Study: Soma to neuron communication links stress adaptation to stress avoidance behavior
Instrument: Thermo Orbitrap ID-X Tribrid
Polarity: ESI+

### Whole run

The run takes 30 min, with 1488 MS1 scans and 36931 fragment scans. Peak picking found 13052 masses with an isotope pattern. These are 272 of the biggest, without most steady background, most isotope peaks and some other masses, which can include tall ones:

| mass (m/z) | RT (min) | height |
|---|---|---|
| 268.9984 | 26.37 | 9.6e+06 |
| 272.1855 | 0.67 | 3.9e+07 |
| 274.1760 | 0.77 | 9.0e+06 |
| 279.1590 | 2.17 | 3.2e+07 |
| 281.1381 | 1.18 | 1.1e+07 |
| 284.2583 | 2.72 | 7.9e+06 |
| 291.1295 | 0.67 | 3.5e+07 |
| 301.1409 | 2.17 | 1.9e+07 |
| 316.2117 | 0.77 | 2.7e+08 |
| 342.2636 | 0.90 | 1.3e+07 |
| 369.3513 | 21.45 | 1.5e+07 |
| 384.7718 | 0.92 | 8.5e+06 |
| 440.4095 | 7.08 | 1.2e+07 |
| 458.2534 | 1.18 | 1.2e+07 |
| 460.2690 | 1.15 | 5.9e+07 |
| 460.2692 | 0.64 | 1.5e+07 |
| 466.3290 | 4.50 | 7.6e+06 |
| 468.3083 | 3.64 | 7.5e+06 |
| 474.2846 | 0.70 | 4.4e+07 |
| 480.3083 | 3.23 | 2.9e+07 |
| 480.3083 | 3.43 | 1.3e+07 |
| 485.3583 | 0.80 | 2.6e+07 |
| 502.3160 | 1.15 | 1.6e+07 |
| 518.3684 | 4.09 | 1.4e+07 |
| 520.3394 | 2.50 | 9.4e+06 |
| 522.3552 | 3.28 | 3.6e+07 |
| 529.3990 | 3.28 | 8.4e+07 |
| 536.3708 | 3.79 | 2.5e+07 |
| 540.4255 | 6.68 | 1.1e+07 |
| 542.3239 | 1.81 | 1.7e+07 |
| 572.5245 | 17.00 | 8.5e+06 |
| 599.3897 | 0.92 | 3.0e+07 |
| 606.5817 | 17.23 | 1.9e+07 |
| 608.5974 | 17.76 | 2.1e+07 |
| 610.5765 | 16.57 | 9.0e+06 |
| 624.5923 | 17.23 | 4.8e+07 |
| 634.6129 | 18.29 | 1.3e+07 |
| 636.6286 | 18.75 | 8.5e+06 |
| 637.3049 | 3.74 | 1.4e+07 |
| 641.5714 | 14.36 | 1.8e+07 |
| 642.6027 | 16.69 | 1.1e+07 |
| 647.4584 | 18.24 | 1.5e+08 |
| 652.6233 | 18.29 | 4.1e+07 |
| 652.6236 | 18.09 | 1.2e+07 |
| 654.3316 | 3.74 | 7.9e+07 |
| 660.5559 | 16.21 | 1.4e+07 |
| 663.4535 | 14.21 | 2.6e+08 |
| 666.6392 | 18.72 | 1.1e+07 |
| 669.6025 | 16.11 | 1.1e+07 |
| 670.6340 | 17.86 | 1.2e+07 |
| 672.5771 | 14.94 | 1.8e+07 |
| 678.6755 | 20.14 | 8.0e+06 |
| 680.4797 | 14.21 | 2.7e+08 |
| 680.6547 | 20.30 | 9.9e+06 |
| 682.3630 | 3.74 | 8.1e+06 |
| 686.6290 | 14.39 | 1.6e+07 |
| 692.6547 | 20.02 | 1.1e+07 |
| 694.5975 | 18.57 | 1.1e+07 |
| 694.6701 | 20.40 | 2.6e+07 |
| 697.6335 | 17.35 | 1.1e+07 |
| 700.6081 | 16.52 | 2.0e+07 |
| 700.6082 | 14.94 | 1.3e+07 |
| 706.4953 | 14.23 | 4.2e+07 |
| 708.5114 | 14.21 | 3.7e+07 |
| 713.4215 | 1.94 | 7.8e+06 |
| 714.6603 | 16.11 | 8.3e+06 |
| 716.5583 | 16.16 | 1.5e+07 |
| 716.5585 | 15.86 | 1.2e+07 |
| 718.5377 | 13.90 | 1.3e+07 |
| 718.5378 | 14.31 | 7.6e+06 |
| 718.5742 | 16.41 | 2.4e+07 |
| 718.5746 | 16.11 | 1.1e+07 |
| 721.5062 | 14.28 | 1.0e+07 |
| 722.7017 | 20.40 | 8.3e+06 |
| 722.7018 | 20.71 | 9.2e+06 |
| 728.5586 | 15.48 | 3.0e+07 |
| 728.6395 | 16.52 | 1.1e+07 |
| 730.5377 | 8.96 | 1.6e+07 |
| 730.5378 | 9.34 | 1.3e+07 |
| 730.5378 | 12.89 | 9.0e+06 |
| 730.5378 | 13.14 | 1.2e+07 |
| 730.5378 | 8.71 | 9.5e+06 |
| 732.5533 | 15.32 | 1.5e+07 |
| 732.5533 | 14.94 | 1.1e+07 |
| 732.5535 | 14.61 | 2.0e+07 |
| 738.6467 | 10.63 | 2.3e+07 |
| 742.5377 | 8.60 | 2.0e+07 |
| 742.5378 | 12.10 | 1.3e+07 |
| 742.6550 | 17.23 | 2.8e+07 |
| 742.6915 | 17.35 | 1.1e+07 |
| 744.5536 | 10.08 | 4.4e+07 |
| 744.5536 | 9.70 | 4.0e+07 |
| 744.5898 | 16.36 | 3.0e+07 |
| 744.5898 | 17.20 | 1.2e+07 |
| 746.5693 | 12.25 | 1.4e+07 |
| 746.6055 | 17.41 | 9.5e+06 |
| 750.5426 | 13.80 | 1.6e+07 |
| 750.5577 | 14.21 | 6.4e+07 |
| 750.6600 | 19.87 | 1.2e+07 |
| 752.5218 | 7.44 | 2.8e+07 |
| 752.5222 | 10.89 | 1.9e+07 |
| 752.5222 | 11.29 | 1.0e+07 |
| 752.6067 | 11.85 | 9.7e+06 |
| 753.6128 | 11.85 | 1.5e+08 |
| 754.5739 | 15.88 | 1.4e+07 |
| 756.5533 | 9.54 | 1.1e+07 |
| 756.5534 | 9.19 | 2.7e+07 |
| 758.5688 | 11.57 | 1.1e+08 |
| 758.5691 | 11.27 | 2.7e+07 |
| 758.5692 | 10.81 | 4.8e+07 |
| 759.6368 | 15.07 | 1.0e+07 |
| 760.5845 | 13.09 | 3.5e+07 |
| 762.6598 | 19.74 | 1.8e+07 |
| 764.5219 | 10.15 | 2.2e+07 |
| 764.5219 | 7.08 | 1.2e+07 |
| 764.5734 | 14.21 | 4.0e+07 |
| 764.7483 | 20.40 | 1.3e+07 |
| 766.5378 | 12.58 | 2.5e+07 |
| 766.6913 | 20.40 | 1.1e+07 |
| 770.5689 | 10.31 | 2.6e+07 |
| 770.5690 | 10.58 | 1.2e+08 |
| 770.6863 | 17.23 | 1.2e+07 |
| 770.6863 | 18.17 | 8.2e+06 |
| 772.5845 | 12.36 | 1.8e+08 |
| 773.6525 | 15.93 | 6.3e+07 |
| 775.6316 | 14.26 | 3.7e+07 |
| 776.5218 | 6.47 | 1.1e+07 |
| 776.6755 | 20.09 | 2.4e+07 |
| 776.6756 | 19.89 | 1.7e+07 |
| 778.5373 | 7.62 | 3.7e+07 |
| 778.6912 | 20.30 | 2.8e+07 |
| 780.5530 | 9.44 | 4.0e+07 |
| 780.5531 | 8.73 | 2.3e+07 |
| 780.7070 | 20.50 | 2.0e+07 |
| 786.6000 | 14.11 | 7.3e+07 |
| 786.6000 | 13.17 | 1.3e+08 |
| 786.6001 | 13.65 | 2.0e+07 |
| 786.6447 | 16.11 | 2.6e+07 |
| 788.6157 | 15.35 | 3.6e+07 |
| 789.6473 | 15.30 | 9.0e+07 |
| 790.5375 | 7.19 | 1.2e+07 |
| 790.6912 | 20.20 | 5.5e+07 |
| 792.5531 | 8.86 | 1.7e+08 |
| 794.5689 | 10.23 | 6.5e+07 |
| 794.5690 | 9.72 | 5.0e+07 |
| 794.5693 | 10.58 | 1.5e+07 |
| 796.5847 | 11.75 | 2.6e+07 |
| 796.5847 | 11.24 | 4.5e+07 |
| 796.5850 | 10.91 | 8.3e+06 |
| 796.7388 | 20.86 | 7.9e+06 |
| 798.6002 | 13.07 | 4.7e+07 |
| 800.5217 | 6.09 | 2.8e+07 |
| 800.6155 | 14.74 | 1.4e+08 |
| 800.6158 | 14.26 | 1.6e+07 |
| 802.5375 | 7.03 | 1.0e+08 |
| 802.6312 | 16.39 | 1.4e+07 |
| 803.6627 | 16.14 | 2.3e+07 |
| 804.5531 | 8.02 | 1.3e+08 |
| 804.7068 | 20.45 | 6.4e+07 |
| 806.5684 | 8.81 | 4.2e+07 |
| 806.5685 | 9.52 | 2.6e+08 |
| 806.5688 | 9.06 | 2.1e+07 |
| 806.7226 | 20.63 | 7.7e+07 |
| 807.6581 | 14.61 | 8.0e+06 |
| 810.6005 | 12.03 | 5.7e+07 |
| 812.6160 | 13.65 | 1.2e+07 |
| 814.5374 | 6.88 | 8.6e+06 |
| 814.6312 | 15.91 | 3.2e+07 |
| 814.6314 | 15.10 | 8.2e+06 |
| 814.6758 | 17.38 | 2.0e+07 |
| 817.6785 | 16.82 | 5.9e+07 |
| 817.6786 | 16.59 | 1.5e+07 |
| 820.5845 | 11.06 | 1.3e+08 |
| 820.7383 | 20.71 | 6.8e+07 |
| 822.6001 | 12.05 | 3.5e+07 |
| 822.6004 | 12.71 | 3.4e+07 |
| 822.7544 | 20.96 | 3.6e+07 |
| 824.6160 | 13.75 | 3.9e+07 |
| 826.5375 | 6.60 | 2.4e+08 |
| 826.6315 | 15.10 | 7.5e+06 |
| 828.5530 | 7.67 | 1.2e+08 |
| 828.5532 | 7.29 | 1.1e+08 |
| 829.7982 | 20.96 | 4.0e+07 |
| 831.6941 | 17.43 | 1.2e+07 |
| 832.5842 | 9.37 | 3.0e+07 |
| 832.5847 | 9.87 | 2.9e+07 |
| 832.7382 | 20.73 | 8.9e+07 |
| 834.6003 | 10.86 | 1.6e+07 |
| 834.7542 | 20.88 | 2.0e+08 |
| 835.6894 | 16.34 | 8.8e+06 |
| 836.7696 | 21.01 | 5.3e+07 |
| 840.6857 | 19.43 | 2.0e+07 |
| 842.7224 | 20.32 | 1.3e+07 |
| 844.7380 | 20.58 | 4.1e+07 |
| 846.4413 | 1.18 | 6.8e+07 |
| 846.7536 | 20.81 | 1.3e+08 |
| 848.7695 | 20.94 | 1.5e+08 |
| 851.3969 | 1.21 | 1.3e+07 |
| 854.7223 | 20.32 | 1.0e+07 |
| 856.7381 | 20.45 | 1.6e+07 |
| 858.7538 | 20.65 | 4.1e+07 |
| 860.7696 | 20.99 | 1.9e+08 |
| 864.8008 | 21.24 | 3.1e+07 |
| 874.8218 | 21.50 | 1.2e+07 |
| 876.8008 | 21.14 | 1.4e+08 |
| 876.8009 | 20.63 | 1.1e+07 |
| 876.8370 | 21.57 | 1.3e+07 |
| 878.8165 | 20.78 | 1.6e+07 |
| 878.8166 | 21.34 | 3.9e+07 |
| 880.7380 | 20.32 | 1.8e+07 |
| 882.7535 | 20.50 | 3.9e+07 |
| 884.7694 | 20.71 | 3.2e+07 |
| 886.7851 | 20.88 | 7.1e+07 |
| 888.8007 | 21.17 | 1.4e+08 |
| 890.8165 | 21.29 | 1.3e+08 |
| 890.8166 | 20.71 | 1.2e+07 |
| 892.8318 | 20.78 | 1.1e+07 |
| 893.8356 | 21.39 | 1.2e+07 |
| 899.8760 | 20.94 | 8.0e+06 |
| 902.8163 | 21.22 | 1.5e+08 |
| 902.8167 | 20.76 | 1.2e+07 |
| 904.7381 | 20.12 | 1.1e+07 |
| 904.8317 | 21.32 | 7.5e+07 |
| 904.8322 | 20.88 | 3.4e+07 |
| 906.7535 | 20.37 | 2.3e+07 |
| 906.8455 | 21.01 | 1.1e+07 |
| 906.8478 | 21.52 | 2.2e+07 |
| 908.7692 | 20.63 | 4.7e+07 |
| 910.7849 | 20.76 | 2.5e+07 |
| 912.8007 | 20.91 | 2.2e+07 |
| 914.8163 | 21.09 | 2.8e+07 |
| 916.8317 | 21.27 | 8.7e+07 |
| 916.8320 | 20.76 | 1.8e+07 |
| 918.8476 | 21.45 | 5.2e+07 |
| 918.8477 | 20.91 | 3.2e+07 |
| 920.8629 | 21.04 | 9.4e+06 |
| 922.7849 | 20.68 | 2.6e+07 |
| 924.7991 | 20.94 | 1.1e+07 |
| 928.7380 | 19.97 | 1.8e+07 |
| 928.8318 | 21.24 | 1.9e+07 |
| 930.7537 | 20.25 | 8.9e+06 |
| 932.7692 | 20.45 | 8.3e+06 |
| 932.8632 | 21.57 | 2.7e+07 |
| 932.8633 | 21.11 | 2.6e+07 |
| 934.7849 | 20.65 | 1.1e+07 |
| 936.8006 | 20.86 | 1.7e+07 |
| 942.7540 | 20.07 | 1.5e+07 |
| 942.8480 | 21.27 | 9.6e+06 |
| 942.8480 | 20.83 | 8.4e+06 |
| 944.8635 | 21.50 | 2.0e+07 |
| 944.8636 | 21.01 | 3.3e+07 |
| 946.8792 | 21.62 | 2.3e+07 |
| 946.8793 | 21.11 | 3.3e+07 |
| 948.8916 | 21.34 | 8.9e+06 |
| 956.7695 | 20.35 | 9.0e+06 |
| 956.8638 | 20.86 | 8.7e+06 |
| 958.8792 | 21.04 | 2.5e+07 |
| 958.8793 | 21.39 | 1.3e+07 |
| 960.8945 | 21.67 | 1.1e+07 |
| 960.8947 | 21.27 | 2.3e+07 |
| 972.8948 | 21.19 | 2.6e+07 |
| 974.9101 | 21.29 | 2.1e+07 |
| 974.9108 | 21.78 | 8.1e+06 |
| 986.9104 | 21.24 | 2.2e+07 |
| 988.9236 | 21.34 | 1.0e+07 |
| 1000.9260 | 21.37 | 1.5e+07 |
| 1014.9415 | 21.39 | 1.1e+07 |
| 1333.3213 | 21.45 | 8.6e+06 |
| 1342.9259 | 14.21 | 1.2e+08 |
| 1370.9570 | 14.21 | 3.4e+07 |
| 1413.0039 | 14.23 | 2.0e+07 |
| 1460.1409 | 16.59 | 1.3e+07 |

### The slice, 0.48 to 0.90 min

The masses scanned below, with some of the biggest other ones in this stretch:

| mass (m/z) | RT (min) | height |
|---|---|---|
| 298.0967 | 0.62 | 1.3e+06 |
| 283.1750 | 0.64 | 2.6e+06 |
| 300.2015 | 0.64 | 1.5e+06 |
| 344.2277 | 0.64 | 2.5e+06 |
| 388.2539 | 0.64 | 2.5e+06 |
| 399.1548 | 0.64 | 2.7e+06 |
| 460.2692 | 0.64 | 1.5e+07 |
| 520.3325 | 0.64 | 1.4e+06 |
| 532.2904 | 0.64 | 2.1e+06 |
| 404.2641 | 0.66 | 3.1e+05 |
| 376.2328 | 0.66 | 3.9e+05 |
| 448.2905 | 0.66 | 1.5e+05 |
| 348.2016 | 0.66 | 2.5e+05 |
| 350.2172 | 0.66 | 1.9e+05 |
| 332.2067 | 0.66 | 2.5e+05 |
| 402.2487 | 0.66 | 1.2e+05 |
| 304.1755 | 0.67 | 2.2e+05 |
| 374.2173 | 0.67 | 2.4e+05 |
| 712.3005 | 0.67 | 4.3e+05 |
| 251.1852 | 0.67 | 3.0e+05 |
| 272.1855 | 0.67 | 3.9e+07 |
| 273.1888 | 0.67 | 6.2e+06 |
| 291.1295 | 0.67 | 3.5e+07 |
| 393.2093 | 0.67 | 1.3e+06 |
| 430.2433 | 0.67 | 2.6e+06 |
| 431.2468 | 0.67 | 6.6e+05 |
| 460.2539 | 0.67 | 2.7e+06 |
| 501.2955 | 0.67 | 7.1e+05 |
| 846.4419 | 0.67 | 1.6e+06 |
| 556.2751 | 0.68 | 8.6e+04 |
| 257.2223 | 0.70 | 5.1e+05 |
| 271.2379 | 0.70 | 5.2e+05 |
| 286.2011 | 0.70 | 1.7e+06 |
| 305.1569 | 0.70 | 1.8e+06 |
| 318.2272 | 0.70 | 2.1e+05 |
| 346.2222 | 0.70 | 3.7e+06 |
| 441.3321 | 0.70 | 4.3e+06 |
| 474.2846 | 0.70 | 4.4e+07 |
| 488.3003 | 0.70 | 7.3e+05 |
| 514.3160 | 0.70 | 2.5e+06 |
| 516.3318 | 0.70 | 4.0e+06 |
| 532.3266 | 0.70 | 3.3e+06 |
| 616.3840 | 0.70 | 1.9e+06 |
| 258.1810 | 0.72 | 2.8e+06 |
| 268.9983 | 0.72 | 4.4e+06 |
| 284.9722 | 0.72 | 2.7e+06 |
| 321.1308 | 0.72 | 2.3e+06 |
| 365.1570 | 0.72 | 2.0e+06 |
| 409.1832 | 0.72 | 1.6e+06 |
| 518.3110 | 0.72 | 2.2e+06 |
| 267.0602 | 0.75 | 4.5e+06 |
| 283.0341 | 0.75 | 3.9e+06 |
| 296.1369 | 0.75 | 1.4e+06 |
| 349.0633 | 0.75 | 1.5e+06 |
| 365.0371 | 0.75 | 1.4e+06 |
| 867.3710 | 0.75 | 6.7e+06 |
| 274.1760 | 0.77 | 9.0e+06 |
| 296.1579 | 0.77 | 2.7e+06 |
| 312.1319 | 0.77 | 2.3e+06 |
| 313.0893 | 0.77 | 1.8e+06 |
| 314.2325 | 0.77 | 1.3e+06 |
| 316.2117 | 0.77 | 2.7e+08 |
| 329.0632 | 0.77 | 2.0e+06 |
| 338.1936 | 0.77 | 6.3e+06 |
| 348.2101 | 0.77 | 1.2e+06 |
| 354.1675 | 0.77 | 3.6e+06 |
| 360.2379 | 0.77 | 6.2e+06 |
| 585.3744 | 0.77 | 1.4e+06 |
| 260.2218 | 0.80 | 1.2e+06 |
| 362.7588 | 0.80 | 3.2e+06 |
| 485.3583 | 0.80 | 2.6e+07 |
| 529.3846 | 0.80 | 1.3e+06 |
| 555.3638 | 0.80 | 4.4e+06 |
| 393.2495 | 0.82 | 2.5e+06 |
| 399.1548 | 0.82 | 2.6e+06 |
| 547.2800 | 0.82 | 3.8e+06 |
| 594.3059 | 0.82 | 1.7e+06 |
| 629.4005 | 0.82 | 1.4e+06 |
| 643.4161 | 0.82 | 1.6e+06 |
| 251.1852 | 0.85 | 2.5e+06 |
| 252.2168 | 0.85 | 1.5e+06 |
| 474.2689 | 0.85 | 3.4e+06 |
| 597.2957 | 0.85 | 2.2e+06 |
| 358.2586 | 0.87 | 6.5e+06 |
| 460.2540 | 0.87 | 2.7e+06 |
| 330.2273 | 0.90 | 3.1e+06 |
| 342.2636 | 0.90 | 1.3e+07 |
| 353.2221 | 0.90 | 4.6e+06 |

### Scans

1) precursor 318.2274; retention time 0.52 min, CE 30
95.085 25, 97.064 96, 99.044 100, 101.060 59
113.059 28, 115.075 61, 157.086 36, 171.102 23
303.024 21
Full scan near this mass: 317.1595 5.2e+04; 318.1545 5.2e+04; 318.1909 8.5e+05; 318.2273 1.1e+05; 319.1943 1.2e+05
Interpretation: Tentative composition C16H32NO5+. The spectrum may be mixed.
Peak formulas, by exact mass:
  m/z 171.102 C9H15O3+ (loss of C7H17NO2)
  m/z 157.086 C8H13O3+ (loss of C8H19NO2)
  m/z 115.075 C6H11O2+
  m/z 113.059 C6H9O2+
  m/z 101.060 C5H9O2+
  m/z 99.044 C5H7O2+
  m/z 97.064 C6H9O+
  m/z 95.085 C7H11+

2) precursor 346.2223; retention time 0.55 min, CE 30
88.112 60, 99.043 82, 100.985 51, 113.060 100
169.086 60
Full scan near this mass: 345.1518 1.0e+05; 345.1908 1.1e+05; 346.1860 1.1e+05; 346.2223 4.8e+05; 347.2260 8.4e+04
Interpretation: Tentative composition C17H32NO6+.
Ranked candidates for C17H28O6 [M+NH4]+:
  C=CC(=O)OCCCOCC(C)(C)COCCCOC(=O)C=C: 0.18
  not listed: 0.82
Peak formulas, by exact mass:
  m/z 169.086 C9H13O3+ (loss of C8H19NO3)
  m/z 113.060 C6H9O2+
  m/z 99.043 C5H7O2+
  m/z 88.112 C5H14N+

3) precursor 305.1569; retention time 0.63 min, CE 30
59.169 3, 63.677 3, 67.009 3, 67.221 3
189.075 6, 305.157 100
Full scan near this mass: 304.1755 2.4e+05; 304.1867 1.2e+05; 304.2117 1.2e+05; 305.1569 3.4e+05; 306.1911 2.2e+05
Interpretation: Composition C12H26NaO7+; not identified further. Another ion of the same compound would help confirm this.

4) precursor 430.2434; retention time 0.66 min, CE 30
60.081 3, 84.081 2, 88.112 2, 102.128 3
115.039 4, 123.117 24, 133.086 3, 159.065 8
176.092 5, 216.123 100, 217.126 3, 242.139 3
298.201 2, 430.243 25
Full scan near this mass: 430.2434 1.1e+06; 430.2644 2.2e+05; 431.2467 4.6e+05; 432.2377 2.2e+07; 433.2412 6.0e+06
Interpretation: Likely COC(=O)CCC(=O)OCCN1C(C)(C)CC(OC(=O)CCC(=O)OC)CC1(C)C (C21H35NO8, [M+H]+). Class: Carboxylic acids and derivatives.
Ranked candidates for C21H35NO8 [M+H]+:
  COC(=O)CCC(=O)OCCN1C(C)(C)CC(OC(=O)CCC(=O)OC)CC1(C)C: 0.77
  not listed: 0.23
Peak formulas, by exact mass:
  m/z 430.243 C21H36NO8+ (precursor)
  m/z 216.123 C10H18NO4+
  m/z 176.092 C7H14NO4+
  m/z 159.065 C7H11O4+
  m/z 123.117 C9H15+
  m/z 115.039 C5H7O3+

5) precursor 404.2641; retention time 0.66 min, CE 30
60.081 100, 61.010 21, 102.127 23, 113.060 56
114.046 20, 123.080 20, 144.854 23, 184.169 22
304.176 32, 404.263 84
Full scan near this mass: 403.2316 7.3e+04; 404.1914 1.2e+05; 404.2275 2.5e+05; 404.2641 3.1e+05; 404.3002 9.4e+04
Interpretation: Tentative composition C20H38NO7+. A better scan would help confirm this. The spectrum may be mixed.
Peak formulas, by exact mass:
  m/z 404.263 C20H38NO7+ (precursor)
  m/z 184.169 C11H22NO+
  m/z 123.080 C8H11O+
  m/z 114.046 C9H6+•
  m/z 113.060 C6H9O2+
  m/z 102.127 C6H16N+
  m/z 60.081 C3H10N+

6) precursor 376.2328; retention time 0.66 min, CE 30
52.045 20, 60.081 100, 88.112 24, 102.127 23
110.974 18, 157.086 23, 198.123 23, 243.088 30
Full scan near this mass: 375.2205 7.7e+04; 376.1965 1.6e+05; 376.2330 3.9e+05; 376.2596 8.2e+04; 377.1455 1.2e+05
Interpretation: Tentative composition C18H34NO7+. A better scan would help confirm this.
Peak formulas, by exact mass:
  m/z 157.086 C8H13O3+
  m/z 102.127 C6H16N+
  m/z 88.112 C5H14N+
  m/z 60.081 C3H10N+

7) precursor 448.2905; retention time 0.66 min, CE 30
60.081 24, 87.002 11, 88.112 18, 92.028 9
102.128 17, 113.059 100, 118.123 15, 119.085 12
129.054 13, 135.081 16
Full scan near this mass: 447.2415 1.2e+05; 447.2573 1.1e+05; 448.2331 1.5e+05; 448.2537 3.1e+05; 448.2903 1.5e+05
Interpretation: Low-mass fragments fit 129.054 C6H9O3+, 119.085 C9H11+, 118.123 C6H16NO+, 113.059 C6H9O2+, 102.128 C6H16N+, 88.112 C5H14N+, 60.081 C3H10N+. The spectrum may be mixed.

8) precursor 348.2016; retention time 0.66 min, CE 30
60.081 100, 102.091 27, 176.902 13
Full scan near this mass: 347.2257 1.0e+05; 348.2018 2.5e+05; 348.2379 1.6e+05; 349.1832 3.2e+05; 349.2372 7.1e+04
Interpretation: Tentative composition C16H30NO7+.
Peak formulas, by exact mass:
  m/z 102.091 C5H12NO+
  m/z 60.081 C3H10N+

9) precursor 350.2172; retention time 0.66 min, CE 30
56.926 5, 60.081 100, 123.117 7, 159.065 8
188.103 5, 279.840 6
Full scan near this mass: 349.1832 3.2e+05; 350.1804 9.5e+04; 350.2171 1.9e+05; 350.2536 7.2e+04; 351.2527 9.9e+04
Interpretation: Tentative composition C16H32NO7+. A better scan would help confirm this. The spectrum may be mixed.
Peak formulas, by exact mass:
  m/z 159.065 C7H11O4+ (loss of C9H21NO3)
  m/z 123.117 C9H15+
  m/z 60.081 C3H10N+

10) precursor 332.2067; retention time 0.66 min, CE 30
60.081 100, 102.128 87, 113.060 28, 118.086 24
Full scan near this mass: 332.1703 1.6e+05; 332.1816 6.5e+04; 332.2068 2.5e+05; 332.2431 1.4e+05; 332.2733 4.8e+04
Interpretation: Tentative composition C16H30NO6+. The spectrum may be mixed.
Peak formulas, by exact mass:
  m/z 118.086 C5H12NO2+
  m/z 113.060 C6H9O2+
  m/z 102.128 C6H16N+
  m/z 60.081 C3H10N+

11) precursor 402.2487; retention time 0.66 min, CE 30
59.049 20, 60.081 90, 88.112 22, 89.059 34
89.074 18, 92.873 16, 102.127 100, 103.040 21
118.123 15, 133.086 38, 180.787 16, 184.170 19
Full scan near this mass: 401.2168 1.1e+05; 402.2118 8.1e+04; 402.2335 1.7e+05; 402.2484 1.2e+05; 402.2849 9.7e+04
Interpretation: Tentative composition C20H36NO7+. Another ion of the same compound would help confirm this. The spectrum may be mixed.
Peak formulas, by exact mass:
  m/z 184.170 C11H22NO+
  m/z 133.086 C6H13O3+
  m/z 118.123 C6H16NO+
  m/z 102.127 C6H16N+
  m/z 89.059 C4H9O2+
  m/z 88.112 C5H14N+
  m/z 60.081 C3H10N+
  m/z 59.049 C3H7O+

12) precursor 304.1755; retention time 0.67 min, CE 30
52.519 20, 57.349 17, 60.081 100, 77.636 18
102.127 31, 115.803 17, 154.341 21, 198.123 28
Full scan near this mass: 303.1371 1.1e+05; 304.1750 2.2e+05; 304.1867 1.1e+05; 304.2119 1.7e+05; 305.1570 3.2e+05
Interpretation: Tentative composition C14H26NO6+. Another ion of the same compound would help confirm this. The spectrum may be mixed.
Peak formulas, by exact mass:
  m/z 102.127 C6H16N+
  m/z 60.081 C3H10N+

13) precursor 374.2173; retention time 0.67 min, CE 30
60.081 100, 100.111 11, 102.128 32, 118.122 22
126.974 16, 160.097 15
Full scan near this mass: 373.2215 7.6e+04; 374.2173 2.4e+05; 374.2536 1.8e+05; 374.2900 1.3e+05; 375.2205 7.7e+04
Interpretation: Tentative composition C18H32NO7+. A better scan would help confirm this. The spectrum may be mixed.
Peak formulas, by exact mass:
  m/z 160.097 C7H14NO3+
  m/z 118.122 C6H16NO+
  m/z 102.128 C6H16N+
  m/z 100.111 C6H14N+
  m/z 60.081 C3H10N+

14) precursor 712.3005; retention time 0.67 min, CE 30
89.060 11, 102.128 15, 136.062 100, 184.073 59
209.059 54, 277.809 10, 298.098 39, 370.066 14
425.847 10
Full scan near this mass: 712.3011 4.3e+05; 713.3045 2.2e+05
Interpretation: Low-mass fragments fit 136.062 C5H6N5+, 102.128 C6H16N+, 89.060 C4H9O2+. Possible markers: 136.062 (protonated adenine).

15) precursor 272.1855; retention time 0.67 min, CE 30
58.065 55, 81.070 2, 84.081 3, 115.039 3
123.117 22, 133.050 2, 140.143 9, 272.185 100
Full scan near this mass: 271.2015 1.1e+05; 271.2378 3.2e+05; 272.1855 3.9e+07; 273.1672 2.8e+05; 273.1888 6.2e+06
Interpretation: Composition C14H26NO4+; not identified further. Class: Fatty Acyls.
Peak formulas, by exact mass:
  m/z 272.185 C14H26NO4+ (precursor)
  m/z 140.143 C9H18N+ (loss of C5H8O4)
  m/z 123.117 C9H15+ (loss of C5H11NO4)
  m/z 115.039 C5H7O3+ (loss of C9H19NO)
  m/z 84.081 C5H10N+ (loss of C9H16O4)
  m/z 58.065 C3H8N+

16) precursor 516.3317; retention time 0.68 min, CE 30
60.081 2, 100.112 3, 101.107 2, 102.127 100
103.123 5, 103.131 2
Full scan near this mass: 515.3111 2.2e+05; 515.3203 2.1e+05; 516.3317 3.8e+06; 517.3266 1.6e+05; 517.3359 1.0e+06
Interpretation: Low-mass fragments fit 103.123 C5H15N2+, 102.127 C6H16N+.

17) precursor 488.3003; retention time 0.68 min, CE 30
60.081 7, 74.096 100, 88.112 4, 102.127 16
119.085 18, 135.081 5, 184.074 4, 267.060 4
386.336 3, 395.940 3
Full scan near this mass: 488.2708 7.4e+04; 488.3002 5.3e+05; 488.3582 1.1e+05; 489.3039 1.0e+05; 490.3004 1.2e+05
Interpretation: Tentative composition C28H42NO6+. A better scan would help confirm this.
Peak formulas, by exact mass:
  m/z 135.081 C9H11O+
  m/z 119.085 C9H11+
  m/z 102.127 C6H16N+
  m/z 74.096 C4H12N+
  m/z 60.081 C3H10N+

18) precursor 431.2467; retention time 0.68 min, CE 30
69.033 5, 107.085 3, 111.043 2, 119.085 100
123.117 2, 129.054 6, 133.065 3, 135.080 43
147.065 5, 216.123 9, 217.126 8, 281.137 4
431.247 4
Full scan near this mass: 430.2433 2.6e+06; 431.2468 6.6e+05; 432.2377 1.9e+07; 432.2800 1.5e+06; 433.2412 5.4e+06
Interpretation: Composition C21H36NO8+; not identified further. The selected precursor is its M+1 isotope peak.

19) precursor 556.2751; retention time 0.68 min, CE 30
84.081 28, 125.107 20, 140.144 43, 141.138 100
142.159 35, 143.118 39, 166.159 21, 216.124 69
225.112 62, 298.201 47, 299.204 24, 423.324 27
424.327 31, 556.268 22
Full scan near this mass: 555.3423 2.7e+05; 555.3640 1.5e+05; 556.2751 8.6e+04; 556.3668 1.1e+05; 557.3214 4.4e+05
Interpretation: Tentative composition C27H42NO11+. Another ion of the same compound would help confirm this. The spectrum may be mixed.

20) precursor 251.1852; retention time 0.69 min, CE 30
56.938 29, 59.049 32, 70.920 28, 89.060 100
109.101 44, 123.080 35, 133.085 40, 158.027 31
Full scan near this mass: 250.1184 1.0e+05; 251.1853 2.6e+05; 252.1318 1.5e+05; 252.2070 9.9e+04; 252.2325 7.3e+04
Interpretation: Tentative composition C12H27O5+.
Ranked candidates for C12H26O5 [M+H]+:
  Tetraethyleneglycol monobutyl ether, CCCCOCCOCCOCCOCCO: 0.10
  not listed: 0.90
Peak formulas, by exact mass:
  m/z 133.085 C6H13O3+ (loss of C6H14O2)
  m/z 123.080 C8H11O+
  m/z 109.101 C8H13+
  m/z 89.060 C4H9O2+ (loss of C8H18O3)
  m/z 59.049 C3H7O+ (loss of C9H20O4)

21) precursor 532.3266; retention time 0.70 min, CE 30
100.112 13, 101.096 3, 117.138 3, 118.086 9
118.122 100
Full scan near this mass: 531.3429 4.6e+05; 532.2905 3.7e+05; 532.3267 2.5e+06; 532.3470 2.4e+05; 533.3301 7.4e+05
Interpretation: Tentative composition C30H46NO7+. Another ion of the same compound would help confirm this.
Peak formulas, by exact mass:
  m/z 118.122 C6H16NO+
  m/z 118.086 C5H12NO2+
  m/z 100.112 C6H14N+

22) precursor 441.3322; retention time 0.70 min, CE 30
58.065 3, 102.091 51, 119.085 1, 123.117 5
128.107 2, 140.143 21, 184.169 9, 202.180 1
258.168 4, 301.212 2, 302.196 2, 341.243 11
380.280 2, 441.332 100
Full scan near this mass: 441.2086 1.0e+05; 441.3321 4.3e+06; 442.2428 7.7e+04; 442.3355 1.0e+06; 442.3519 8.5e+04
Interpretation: Ion C24H45N2O5+, likely [M+H]+ of C24H44N2O5; structure open. Class: Piperidines.
Ranked candidates for C24H44N2O5 [M+H]+:
  CC1(C)CC(OC(=O)CCC(=O)OC2CC(C)(C)N(CCO)C(C)(C)C2)CC(C)(C)N1 (in silico): 0.12
  not listed: 0.88
Peak formulas, by exact mass:
  m/z 441.332 C24H45N2O5+ (precursor)
  m/z 341.243 C18H33N2O4+ (loss of C6H12O)
  m/z 301.212 C15H29N2O4+ (loss of C9H16O)
  m/z 184.169 C11H22NO+
  m/z 140.143 C9H18N+
  m/z 128.107 C7H14NO+
  m/z 123.117 C9H15+
  m/z 102.091 C5H12NO+
  m/z 58.065 C3H8N+

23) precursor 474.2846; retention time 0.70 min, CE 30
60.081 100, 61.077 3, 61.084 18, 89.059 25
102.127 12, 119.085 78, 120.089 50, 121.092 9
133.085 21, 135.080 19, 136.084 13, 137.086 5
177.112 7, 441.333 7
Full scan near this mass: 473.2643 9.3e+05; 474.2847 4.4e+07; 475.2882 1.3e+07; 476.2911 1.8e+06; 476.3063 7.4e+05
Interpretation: Low-mass fragments fit 135.080 C9H11O+, 133.085 C6H13O3+, 119.085 C9H11+, 102.127 C6H16N+, 89.059 C4H9O2+, 60.081 C3H10N+. Possible markers: 133.085 (polyethylene glycol unit), 89.059 (polyethylene glycol unit).

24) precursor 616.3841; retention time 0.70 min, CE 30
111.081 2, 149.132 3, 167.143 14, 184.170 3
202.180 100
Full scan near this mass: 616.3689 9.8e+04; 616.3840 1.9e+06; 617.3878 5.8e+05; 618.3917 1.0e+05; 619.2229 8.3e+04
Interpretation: Formula only (level 4): ion C35H54NO8+; adduct uncertain.
Peak formulas, by exact mass:
  m/z 202.180 C11H24NO2+
  m/z 167.143 C11H19O+

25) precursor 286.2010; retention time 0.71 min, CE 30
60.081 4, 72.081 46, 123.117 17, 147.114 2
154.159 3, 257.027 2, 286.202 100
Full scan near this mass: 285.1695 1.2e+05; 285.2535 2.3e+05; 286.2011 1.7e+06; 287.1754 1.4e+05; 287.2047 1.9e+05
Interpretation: Composition C15H28NO4+; not identified further.
Peak formulas, by exact mass:
  m/z 286.202 C15H28NO4+ (precursor)
  m/z 154.159 C10H20N+ (loss of C5H8O4)
  m/z 123.117 C9H15+ (loss of C6H13NO4)
  m/z 72.081 C4H10N+
  m/z 60.081 C3H10N+

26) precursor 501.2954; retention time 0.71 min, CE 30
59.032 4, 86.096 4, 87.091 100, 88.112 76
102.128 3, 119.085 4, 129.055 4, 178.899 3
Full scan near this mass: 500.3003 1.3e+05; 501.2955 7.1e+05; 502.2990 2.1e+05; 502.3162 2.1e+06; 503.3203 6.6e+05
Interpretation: Formula candidates: C28H41N2O6+, score 0.79. If C28H41N2O6+: assigned product ions: 129.055 C6H9O3+, 119.085 C9H11+, 88.112 C5H14N+, 87.091 C4H11N2+, 86.096 C5H12N+.

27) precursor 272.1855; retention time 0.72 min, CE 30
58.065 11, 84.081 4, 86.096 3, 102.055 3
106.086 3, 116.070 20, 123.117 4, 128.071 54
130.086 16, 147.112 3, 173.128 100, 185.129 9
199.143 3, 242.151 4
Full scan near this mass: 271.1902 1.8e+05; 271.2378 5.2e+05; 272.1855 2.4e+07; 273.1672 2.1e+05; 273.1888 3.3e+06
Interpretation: Ion C14H26NO4+, likely [M+H]+ of C14H25NO4; structure open. A better scan would help confirm this.
Ranked candidates for C14H25NO4 [M+H]+:
  COC(=O)CCC(=O)OC1CC(C)(C)NC(C)(C)C1: 0.22
  CC1(C)CC(OC(=O)CCCC(=O)O)CC(C)(C)N1: 0.20
  CC(CC(=O)OC1CC(C)(C)NC(C)(C)C1)C(=O)O: 0.04
  not listed: 0.54
Peak formulas, by exact mass:
  m/z 130.086 C6H12NO2+ (loss of C8H14O2)
  m/z 128.071 C6H10NO2+ (loss of C8H16O2)
  m/z 123.117 C9H15+ (loss of C5H11NO4)
  m/z 116.070 C5H10NO2+ (loss of C9H16O2)
  m/z 84.081 C5H10N+ (loss of C9H16O4)
  m/z 58.065 C3H8N+

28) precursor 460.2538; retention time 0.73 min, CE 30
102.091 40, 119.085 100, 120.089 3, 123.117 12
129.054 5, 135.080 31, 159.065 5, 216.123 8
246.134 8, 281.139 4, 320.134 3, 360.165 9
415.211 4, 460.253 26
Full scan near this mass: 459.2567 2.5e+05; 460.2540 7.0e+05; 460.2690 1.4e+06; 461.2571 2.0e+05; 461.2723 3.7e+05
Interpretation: Formula candidates: C22H38NO9+, score 0.87. If C22H38NO9+: assigned ions: 360.165 C16H26NO8+, 281.139 C15H21O5+, 246.134 C11H20NO5+, 216.123 C10H18NO4+, 159.065 C7H11O4+, 135.080 C9H11O+, 129.054 C6H9O3+, 123.117 C9H15+, 119.085 C9H11+. The spectrum may be mixed.

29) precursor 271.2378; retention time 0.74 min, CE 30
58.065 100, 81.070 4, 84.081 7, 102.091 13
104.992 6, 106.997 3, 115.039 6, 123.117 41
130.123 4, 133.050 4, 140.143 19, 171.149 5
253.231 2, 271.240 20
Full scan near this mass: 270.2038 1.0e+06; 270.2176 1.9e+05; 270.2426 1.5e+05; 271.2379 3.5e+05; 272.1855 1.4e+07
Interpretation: Ion C15H31N2O2+, likely [M+H]+ of C15H30N2O2; structure open.
Peak formulas, by exact mass:
  m/z 271.240 C15H31N2O2+ (precursor)
  m/z 171.149 C9H19N2O+ (loss of C6H12O)
  m/z 140.143 C9H18N+ (loss of C6H13NO2)
  m/z 123.117 C9H15+ (loss of C6H16N2O2)
  m/z 102.091 C5H12NO+ (loss of C10H19NO)
  m/z 84.081 C5H10N+ (loss of C10H21NO2)
  m/z 81.070 C6H9+ (loss of C9H22N2O2)
  m/z 58.065 C3H8N+

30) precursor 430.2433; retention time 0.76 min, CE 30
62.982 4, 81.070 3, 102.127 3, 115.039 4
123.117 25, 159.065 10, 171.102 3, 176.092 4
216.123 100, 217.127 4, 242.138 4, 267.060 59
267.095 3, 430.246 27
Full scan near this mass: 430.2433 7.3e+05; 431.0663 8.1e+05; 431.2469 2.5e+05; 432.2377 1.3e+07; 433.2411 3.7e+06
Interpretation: Tentatively COC(=O)CCC(=O)OCCN1C(C)(C)CC(OC(=O)CCC(=O)OC)CC1(C)C (C21H35NO8, [M+H]+). Class: Carboxylic acids and derivatives.
Ranked candidates for C21H35NO8 [M+H]+:
  COC(=O)CCC(=O)OCCN1C(C)(C)CC(OC(=O)CCC(=O)OC)CC1(C)C: 0.64
  CC1(C)CC(OC(=O)CCCC(=O)O)CC(C)(C)N1CCOC(=O)CCCC(=O)O (in silico): 0.03
  not listed: 0.33
Peak formulas, by exact mass:
  m/z 430.246 C21H36NO8+ (precursor)
  m/z 242.138 C12H20NO4+ (loss of C9H16O4)
  m/z 216.123 C10H18NO4+
  m/z 159.065 C7H11O4+
  m/z 123.117 C9H15+

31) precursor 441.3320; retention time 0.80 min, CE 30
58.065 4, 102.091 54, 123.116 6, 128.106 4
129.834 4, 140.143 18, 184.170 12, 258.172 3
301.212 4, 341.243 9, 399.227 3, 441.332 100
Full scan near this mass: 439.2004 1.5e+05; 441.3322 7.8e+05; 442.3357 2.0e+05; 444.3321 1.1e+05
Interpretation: Composition C24H45N2O5+; not identified further. Class: Piperidines.
Peak formulas, by exact mass:
  m/z 441.332 C24H45N2O5+ (precursor)
  m/z 341.243 C18H33N2O4+ (loss of C6H12O)
  m/z 301.212 C15H29N2O4+ (loss of C9H16O)
  m/z 184.170 C11H22NO+
  m/z 140.143 C9H18N+
  m/z 123.116 C9H15+
  m/z 102.091 C5H12NO+
  m/z 58.065 C3H8N+

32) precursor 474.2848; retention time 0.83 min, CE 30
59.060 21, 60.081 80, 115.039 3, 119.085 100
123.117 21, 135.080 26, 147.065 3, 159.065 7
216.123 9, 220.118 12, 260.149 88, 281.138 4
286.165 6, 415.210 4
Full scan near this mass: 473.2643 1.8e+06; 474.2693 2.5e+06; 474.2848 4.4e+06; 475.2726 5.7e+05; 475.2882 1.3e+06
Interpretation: Tentative composition C27H40NO6+.
Peak formulas, by exact mass:
  m/z 415.210 C24H31O6+ (loss of C3H9N)
  m/z 286.165 C14H24NO5+ (loss of C13H16O)
  m/z 281.138 C15H21O5+ (loss of C12H19NO)
  m/z 260.149 C12H22NO5+
  m/z 220.118 C9H18NO5+
  m/z 216.123 C10H18NO4+
  m/z 159.065 C7H11O4+
  m/z 135.080 C9H11O+
  m/z 123.117 C9H15+
  m/z 119.085 C9H11+
  m/z 60.081 C3H10N+

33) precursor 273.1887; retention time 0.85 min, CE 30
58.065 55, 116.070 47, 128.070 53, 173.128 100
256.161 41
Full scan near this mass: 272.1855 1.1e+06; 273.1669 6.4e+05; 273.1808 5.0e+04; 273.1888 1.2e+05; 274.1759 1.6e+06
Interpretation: Tentative composition C14H26NO4+. The selected precursor is its M+1 isotope peak. The spectrum may be mixed.

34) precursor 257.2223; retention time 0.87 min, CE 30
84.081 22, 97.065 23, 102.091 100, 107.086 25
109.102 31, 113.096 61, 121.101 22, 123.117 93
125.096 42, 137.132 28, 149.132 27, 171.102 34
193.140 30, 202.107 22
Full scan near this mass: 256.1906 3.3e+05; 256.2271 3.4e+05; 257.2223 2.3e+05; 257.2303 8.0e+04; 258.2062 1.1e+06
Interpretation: Low-mass fragments fit 149.132 C11H17+, 137.132 C10H17+, 125.096 C8H13O+, 123.117 C9H15+, 121.101 C9H13+, 113.096 C7H13O+, 107.086 C8H11+, 102.091 C5H12NO+, 97.065 C6H9O+, 84.081 C5H10N+. Possible markers: 84.081 (lysine or pipecolate immonium). Formula candidates: C14H29N2O2+, score 0.45. The spectrum may be mixed.

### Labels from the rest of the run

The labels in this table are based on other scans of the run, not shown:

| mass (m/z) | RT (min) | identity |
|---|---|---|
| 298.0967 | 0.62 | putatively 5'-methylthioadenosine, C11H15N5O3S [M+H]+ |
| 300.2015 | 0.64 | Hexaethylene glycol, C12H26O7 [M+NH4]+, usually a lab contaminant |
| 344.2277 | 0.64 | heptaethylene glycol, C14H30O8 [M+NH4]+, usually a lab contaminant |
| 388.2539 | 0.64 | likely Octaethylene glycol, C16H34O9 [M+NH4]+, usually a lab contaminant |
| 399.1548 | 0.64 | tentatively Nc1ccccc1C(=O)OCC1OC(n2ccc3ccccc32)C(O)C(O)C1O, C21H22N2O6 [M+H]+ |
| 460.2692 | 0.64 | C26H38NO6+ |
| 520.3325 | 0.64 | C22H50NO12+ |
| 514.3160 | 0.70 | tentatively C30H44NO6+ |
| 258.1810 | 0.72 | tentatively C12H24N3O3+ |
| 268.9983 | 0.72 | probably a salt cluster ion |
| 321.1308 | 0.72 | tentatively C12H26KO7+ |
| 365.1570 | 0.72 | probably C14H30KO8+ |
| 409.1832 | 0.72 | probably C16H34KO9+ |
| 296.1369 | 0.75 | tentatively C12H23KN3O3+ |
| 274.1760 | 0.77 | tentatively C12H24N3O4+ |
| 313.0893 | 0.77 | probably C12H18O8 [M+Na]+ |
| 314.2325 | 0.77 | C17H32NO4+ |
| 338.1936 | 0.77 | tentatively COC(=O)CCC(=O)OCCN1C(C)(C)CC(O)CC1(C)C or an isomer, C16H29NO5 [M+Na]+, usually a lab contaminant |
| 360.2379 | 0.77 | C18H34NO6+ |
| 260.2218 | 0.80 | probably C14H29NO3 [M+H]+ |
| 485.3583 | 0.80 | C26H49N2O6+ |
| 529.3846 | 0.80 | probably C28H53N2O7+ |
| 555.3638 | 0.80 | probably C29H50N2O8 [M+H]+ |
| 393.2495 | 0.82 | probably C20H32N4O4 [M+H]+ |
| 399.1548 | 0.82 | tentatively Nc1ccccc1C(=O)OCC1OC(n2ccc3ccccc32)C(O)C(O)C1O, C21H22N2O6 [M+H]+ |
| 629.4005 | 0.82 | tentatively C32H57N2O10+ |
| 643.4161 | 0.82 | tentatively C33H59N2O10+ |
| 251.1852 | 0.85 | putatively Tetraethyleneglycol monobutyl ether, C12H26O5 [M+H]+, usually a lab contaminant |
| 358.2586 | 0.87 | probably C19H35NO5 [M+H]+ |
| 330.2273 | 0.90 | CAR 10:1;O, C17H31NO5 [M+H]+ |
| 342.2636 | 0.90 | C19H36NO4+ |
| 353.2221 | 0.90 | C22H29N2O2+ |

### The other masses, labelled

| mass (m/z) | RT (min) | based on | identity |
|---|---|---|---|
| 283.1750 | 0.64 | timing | probably [M+H]+ of the molecule that gives 300.2015 (Hexaethylene glycol), usually a lab contaminant |
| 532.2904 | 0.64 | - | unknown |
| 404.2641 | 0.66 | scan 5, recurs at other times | tentatively C20H38NO7+ (the spectrum may be mixed) (perhaps background, or a peak's tail) |
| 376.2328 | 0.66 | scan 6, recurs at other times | tentatively C18H34NO7+ (perhaps background, or a peak's tail) |
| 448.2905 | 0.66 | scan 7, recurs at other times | unknown (perhaps background, or a peak's tail) |
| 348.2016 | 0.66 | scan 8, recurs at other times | tentatively C16H30NO7+ (perhaps background, or a peak's tail) |
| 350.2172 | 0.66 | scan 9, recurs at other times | tentatively C16H32NO7+ (the spectrum may be mixed) (perhaps background, or a peak's tail) |
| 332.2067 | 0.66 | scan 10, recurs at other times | tentatively C16H30NO6+ (the spectrum may be mixed) (perhaps background, or a peak's tail) |
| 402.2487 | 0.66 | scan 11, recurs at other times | tentatively C20H36NO7+ (the spectrum may be mixed) (perhaps background, or a peak's tail) |
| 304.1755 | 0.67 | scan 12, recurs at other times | tentatively C14H26NO6+ (the spectrum may be mixed) (perhaps background, or a peak's tail) |
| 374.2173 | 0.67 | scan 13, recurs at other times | tentatively C18H32NO7+ (the spectrum may be mixed) (perhaps background, or a peak's tail) |
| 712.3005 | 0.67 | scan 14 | unknown |
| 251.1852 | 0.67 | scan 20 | tentatively C12H27O5+ |
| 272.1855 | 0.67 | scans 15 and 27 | probably C14H25NO4 [M+H]+ |
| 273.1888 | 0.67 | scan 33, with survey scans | probably an isotope peak of 272.1855 |
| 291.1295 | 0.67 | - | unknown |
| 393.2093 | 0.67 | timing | probably [M+Na]+ of the molecule that gives 388.2539 (likely Octaethylene glycol), usually a lab contaminant |
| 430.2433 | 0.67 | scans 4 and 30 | likely COC(=O)CCC(=O)OCCN1C(C)(C)CC(OC(=O)CCC(=O)OC)CC1(C)C, C21H35NO8 [M+H]+, usually a lab contaminant |
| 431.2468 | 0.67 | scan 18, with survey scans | probably an isotope peak of 430.2433 |
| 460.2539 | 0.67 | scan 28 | unknown |
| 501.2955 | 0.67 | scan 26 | unknown |
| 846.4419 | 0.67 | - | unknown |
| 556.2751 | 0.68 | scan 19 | tentatively C27H42NO11+ (the spectrum may be mixed) |
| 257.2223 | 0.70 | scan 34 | unknown |
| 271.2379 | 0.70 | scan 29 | probably C15H30N2O2 [M+H]+ |
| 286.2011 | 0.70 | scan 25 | C15H28NO4+ |
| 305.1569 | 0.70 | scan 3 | probably C12H26NaO7+ |
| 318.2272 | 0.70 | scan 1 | tentatively C16H32NO5+ (the spectrum may be mixed) |
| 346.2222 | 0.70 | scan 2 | tentatively C17H32NO6+ |
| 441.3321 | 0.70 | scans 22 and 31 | probably C24H44N2O5 [M+H]+ |
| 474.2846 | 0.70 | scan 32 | tentatively C27H40NO6+ |
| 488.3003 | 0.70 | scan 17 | tentatively C28H42NO6+ |
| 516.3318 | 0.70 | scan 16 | unknown |
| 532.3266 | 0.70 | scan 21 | tentatively C30H46NO7+ |
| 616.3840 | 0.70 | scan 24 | C35H54NO8+ |
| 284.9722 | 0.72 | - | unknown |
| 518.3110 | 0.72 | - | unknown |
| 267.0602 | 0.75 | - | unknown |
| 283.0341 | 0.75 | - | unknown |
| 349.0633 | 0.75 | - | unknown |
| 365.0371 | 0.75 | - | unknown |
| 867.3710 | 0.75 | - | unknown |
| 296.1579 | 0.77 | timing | probably [M+Na]+ of the molecule that gives 274.1760 (tentatively C12H23N3O4) |
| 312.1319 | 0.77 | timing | probably [M+K]+ of the molecule that gives 274.1760 (tentatively C12H23N3O4) |
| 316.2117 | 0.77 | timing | probably [M+H]+ of the molecule that gives 338.1936 (tentatively COC(=O)CCC(=O)OCCN1C(C)(C)CC(O)CC1(C)C or an isomer), usually a lab contaminant |
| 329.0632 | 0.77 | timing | probably [M+K]+ of the molecule that gives 313.0893 (C12H18O8) |
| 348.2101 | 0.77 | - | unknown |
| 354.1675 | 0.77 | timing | probably [M+K]+ of the molecule that gives 338.1936 (tentatively COC(=O)CCC(=O)OCCN1C(C)(C)CC(O)CC1(C)C or an isomer), usually a lab contaminant |
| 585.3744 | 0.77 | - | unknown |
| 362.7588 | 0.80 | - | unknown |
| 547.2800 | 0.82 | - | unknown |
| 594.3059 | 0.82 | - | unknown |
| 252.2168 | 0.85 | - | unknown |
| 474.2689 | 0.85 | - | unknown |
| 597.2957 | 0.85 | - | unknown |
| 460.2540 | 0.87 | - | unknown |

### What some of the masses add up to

- At 0.64 min, 2 masses probably come from one molecule, likely Octaethylene glycol (C16H34O9), usually a lab contaminant: 388.2539 [M+NH4]+ and 393.2093 [M+Na]+.
- At 0.64 min, 2 masses probably come from one molecule, Hexaethylene glycol (C12H26O7), usually a lab contaminant: 300.2015 [M+NH4]+ and 283.1750 [M+H]+.
- At 0.77 min, 3 masses probably come from one molecule, tentatively COC(=O)CCC(=O)OCCN1C(C)(C)CC(O)CC1(C)C or an isomer (C16H29NO5), usually a lab contaminant: 338.1936 [M+Na]+, 316.2117 [M+H]+ and 354.1675 [M+K]+.
- At 0.77 min, 2 masses probably come from one molecule, C12H18O8: 313.0893 [M+Na]+ and 329.0632 [M+K]+.
- At 0.77 min, 3 masses probably come from one molecule, C12H23N3O4: 274.1760 [M+H]+, 296.1579 [M+Na]+ and 312.1319 [M+K]+.